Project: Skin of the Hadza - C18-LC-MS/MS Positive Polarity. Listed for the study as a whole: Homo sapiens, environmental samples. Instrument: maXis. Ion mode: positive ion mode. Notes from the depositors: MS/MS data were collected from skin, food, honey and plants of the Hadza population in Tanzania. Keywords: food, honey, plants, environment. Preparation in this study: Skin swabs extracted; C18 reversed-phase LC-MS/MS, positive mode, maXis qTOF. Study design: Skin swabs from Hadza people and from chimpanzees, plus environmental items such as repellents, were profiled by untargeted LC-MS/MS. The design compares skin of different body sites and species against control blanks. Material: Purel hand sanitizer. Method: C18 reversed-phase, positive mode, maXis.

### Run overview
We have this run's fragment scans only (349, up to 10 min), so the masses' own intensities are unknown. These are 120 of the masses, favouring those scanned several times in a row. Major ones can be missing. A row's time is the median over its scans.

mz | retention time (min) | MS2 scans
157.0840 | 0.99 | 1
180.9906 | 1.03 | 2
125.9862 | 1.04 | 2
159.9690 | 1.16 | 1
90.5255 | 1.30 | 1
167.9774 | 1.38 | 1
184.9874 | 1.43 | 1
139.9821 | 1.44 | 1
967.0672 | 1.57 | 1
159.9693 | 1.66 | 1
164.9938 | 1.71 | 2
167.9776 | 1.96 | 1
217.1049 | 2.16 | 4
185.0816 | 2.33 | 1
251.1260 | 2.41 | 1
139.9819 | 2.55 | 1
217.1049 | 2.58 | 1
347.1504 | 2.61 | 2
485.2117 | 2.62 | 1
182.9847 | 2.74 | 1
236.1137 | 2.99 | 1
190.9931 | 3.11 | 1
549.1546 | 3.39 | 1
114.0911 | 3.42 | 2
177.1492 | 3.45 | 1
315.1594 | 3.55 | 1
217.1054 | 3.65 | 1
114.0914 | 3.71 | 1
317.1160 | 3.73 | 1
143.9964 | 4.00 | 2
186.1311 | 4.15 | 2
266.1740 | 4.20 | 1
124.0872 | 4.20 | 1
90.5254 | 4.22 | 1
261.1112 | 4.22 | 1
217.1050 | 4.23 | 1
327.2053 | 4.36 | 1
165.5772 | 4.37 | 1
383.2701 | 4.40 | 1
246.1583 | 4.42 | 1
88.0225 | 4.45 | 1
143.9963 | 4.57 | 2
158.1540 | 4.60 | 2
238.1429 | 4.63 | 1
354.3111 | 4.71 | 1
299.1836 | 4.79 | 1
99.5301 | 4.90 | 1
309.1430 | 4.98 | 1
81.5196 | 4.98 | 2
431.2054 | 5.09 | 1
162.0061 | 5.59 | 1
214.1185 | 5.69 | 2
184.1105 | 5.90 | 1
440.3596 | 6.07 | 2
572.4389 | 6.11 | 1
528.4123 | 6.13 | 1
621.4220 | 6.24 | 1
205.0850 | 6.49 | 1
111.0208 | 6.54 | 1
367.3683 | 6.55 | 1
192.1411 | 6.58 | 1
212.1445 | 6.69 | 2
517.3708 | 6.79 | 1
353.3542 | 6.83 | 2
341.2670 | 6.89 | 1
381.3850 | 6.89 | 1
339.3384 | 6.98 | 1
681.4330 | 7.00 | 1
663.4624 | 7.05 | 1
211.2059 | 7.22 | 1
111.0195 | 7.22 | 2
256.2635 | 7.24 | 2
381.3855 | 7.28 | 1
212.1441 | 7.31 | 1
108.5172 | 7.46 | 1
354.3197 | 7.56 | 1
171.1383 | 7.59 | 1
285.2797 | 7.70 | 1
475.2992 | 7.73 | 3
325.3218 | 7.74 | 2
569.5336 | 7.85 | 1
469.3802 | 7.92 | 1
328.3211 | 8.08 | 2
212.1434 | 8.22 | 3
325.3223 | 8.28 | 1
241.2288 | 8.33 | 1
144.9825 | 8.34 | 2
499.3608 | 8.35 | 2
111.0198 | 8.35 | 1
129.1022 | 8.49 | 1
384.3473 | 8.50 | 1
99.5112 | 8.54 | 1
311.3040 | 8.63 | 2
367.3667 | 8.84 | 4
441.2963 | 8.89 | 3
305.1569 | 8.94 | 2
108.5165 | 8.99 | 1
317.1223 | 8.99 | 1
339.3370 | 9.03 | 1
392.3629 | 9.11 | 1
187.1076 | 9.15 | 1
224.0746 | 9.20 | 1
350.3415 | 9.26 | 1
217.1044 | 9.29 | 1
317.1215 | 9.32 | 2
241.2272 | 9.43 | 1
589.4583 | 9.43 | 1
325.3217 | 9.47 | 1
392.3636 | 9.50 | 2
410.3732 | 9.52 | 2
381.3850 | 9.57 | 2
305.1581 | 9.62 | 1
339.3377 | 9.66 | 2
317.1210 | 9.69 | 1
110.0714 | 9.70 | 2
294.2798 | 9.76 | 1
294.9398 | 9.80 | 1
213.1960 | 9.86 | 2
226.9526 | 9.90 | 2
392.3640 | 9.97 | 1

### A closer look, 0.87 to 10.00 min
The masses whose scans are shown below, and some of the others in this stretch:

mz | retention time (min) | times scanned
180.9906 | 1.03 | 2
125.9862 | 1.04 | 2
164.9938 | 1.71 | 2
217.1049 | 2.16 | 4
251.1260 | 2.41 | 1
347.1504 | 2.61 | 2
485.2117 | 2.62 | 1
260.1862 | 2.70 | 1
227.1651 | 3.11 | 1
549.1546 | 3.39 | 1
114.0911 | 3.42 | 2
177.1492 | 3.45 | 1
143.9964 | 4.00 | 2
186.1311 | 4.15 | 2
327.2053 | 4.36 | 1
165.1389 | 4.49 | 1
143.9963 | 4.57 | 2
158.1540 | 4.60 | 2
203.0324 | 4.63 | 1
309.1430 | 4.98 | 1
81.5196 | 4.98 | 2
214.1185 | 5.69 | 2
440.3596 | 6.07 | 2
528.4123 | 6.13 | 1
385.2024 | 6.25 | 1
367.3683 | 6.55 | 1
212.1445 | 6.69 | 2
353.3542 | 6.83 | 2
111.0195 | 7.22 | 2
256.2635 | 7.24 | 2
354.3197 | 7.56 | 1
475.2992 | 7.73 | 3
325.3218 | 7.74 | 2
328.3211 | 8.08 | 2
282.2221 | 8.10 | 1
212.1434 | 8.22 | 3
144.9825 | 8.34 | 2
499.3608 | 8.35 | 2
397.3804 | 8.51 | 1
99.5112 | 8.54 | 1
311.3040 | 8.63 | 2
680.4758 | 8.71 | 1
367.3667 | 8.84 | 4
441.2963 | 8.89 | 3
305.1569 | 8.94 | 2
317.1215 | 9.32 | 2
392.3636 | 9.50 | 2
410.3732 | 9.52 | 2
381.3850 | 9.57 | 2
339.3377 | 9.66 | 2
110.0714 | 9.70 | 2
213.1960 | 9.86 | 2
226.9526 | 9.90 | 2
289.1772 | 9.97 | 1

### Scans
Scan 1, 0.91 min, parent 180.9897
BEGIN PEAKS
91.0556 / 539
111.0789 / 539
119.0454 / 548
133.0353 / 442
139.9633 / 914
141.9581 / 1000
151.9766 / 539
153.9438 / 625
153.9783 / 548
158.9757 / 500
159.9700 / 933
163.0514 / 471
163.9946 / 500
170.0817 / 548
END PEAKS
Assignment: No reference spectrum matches. No confident formula. Losses from the precursor: HCN to 153.9783.

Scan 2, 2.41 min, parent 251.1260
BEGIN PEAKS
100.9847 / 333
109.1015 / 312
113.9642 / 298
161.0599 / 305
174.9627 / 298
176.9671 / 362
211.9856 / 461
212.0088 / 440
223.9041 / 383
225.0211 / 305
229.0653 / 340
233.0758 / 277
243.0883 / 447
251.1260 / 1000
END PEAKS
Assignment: Ion formula probably C12H20NaO4+. The call may need more than this one scan. Some main peaks are unassigned, so the spectrum may be mixed.

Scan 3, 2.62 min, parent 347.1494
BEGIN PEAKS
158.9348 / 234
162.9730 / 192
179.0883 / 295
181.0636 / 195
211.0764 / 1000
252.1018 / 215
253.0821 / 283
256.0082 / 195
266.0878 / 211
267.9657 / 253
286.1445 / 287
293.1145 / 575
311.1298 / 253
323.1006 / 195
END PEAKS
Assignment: Ion formula probably C19H23O6+. Some main peaks are unassigned, so the spectrum may be mixed.

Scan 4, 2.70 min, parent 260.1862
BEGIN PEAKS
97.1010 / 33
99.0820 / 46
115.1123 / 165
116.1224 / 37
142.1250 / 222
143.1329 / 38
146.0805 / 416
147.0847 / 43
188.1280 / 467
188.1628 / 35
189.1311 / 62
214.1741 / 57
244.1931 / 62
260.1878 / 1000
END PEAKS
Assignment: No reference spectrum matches. No confident formula. By mass alone: 146.0805 C6H12NO3+, 99.0820 C6H11O+, 97.1010 C7H13+.

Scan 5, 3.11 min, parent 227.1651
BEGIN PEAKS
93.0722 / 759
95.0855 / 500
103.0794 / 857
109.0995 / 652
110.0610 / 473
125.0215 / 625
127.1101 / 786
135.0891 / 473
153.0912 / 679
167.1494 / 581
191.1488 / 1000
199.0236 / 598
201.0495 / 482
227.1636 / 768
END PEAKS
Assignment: Ion formula probably C13H23O3+. Some main peaks are unassigned, so the spectrum may be mixed.

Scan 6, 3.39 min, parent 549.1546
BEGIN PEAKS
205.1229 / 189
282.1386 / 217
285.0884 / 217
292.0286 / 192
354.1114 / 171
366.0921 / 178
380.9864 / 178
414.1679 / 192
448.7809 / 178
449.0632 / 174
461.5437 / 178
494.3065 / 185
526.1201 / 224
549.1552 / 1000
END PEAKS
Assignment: Ion formula probably C24H30NaO13+. This ion alone may not settle the call.

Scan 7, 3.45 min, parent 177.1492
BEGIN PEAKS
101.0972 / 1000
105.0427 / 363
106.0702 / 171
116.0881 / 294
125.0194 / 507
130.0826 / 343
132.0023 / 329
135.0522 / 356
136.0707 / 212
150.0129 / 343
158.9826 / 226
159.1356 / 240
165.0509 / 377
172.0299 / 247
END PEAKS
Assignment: Ion formula probably C9H21O3+. Some main peaks are unassigned, so the spectrum may be mixed.

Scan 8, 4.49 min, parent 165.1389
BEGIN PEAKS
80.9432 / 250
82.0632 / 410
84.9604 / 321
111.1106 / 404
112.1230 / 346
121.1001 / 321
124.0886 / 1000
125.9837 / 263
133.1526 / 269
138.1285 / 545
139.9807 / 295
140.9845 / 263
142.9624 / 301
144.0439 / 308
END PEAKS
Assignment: Ion formula probably C10H17N2+. This scan alone may not settle the call. Some main peaks are unassigned, so the spectrum may be mixed.

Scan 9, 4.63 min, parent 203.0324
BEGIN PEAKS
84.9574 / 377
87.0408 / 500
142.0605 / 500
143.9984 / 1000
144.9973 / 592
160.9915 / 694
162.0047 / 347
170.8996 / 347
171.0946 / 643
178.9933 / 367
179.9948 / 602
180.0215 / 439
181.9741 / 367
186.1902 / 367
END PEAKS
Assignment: Ion formula probably C4H12O7P+. Some main peaks are unassigned, so the spectrum may be mixed.

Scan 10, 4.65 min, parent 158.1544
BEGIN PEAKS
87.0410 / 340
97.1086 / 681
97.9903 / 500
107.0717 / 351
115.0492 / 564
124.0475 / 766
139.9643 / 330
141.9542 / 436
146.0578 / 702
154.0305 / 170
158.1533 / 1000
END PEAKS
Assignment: Ion formula probably C9H20NO+. Some main peaks are unassigned, so the spectrum may be mixed.

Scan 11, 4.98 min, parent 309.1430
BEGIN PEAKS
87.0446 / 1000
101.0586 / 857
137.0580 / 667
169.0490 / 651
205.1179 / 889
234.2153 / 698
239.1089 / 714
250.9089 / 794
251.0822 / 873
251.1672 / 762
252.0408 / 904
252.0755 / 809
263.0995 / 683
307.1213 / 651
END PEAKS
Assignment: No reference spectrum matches. No confident formula. Losses from the precursor: C2H6O to 263.0995. By mass alone: 87.0446 C4H7O2+.

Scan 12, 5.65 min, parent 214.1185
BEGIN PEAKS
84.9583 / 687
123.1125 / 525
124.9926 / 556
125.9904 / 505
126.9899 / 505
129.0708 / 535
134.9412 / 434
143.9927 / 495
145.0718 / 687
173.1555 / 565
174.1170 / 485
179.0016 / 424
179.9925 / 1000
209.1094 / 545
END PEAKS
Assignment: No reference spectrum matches. No confident formula.

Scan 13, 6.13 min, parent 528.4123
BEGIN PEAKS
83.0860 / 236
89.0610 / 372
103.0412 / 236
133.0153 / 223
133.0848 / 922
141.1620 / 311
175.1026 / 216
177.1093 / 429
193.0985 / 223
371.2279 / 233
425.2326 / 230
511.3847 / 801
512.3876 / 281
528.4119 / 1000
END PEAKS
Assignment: Ion formula probably C26H58NO9+.

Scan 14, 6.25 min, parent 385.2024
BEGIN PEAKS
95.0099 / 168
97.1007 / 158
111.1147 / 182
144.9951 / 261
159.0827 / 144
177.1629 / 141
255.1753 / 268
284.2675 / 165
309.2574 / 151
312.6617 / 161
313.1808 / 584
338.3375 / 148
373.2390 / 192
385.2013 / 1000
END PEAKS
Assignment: Ion formula probably C23H29O5+. Some main peaks are unassigned, so the spectrum may be mixed.

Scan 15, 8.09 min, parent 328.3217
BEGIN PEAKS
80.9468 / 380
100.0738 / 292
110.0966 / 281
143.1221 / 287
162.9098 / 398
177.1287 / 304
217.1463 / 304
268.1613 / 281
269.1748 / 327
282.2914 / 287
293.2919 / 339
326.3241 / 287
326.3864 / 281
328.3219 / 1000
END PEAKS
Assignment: Ion formula probably C20H42NO2+. Some main peaks are unassigned, so the spectrum may be mixed.

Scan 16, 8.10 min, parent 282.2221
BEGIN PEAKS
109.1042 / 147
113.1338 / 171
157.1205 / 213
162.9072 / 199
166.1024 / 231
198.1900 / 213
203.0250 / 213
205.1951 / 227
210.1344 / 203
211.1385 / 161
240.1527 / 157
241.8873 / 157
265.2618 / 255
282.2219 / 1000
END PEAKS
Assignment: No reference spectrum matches. No confident formula. By mass alone: 113.1338 C8H17+.

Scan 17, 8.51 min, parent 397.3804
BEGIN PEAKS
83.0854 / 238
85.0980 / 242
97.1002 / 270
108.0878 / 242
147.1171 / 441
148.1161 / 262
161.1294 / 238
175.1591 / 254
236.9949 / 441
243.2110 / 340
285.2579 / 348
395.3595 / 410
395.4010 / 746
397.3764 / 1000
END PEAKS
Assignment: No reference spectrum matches. No confident formula. By mass alone: 147.1171 C11H15+, 97.1002 C7H13+, 83.0854 C6H11+.

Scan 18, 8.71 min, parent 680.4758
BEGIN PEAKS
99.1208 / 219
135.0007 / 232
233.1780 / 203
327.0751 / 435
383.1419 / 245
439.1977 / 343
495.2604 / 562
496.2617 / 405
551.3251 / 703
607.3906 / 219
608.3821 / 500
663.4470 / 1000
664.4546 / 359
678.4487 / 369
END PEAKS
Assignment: Ion formula probably C42H67NO4P+. This ion alone may not settle the call.

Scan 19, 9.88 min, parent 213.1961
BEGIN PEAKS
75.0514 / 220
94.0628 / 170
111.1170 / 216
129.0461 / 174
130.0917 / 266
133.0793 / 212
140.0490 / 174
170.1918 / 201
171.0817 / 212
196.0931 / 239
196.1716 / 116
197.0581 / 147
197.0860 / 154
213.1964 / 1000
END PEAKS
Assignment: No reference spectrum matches. No confident formula. By mass alone: 170.1918 C11H24N+, 111.1170 C8H15+.

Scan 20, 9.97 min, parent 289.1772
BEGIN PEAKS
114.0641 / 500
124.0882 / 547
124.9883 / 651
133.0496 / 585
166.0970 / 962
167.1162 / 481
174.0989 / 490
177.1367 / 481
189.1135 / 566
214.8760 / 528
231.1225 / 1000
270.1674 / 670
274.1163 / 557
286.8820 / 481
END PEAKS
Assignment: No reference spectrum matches. No confident formula.

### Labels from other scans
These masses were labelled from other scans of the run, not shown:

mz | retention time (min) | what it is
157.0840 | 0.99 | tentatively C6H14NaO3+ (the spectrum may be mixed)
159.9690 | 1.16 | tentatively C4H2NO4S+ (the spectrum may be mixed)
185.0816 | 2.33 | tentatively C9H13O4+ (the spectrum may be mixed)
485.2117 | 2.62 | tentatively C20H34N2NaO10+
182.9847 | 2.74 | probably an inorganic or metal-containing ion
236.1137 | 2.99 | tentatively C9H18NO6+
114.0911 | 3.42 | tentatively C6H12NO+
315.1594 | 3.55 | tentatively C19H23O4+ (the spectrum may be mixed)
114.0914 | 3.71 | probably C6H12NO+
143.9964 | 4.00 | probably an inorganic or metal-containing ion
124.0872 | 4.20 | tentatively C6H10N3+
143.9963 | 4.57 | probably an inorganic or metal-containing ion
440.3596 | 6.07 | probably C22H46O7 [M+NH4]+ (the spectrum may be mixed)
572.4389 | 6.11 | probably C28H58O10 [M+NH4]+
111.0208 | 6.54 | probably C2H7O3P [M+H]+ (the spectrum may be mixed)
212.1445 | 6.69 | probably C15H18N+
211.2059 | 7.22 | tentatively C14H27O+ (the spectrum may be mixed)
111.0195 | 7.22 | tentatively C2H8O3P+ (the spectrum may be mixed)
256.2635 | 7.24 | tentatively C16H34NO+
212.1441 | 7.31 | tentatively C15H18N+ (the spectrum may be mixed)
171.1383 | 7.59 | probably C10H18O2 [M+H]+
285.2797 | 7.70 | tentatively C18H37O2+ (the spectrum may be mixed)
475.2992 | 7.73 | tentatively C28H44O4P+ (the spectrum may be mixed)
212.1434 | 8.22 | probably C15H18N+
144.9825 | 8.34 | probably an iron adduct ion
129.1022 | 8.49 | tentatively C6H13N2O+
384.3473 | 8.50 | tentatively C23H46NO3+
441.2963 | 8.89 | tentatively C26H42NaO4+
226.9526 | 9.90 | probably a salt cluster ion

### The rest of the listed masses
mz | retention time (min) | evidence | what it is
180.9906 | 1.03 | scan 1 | unknown
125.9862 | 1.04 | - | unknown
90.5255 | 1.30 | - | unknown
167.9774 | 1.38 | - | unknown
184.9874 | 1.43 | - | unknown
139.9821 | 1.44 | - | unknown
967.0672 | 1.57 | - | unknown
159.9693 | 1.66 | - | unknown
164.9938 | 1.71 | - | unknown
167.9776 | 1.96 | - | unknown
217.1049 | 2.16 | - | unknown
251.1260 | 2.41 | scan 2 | tentatively C12H20NaO4+ (the spectrum may be mixed)
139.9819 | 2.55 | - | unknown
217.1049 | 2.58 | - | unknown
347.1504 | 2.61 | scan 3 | tentatively C19H23O6+ (the spectrum may be mixed)
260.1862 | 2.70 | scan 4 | unknown
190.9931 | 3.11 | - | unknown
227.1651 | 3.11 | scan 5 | tentatively C13H23O3+ (the spectrum may be mixed)
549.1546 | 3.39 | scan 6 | tentatively C24H30NaO13+
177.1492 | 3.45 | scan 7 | tentatively C9H21O3+ (the spectrum may be mixed)
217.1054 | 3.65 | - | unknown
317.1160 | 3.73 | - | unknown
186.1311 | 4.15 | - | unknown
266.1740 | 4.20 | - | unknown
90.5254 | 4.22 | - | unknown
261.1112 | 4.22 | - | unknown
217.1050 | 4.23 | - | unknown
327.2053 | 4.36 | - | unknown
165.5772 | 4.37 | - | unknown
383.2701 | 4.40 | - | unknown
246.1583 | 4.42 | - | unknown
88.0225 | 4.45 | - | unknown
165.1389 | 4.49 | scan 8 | tentatively C10H17N2+ (the spectrum may be mixed)
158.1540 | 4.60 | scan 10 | tentatively C9H20NO+ (the spectrum may be mixed)
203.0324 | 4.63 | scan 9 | tentatively C4H12O7P+ (the spectrum may be mixed)
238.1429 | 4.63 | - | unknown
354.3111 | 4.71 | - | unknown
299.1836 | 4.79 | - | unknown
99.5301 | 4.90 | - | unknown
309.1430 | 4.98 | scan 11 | unknown
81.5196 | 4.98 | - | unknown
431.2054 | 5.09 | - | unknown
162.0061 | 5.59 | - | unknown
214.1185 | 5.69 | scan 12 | unknown
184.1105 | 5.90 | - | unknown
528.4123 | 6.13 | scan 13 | tentatively C26H58NO9+
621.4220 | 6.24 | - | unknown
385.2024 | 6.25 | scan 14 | tentatively C23H29O5+ (the spectrum may be mixed)
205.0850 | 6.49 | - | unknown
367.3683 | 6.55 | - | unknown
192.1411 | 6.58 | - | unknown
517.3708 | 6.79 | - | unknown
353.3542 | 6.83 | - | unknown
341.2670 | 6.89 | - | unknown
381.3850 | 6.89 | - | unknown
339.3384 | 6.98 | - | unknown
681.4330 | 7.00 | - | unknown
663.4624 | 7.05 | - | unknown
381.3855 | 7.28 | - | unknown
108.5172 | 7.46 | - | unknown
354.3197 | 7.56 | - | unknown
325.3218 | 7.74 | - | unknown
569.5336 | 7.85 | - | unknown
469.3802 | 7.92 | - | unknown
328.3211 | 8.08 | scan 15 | tentatively C20H42NO2+ (the spectrum may be mixed)
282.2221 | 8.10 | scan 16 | unknown
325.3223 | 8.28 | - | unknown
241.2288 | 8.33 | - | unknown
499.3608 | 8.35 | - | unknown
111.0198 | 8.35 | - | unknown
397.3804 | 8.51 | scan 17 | unknown
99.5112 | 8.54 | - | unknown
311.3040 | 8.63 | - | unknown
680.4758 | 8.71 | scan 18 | tentatively C42H67NO4P+
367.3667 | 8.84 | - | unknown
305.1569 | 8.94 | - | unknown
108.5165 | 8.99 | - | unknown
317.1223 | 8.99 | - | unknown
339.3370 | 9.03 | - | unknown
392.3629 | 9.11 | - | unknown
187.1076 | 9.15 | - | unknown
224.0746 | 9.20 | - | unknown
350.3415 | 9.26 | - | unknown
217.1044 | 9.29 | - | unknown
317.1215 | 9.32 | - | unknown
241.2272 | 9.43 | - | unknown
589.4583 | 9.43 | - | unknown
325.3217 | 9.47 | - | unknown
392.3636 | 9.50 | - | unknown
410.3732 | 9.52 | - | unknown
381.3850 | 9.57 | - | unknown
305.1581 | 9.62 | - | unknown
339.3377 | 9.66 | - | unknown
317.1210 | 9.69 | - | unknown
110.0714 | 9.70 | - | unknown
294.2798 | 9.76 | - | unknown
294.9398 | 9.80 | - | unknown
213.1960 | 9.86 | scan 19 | unknown
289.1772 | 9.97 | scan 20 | unknown
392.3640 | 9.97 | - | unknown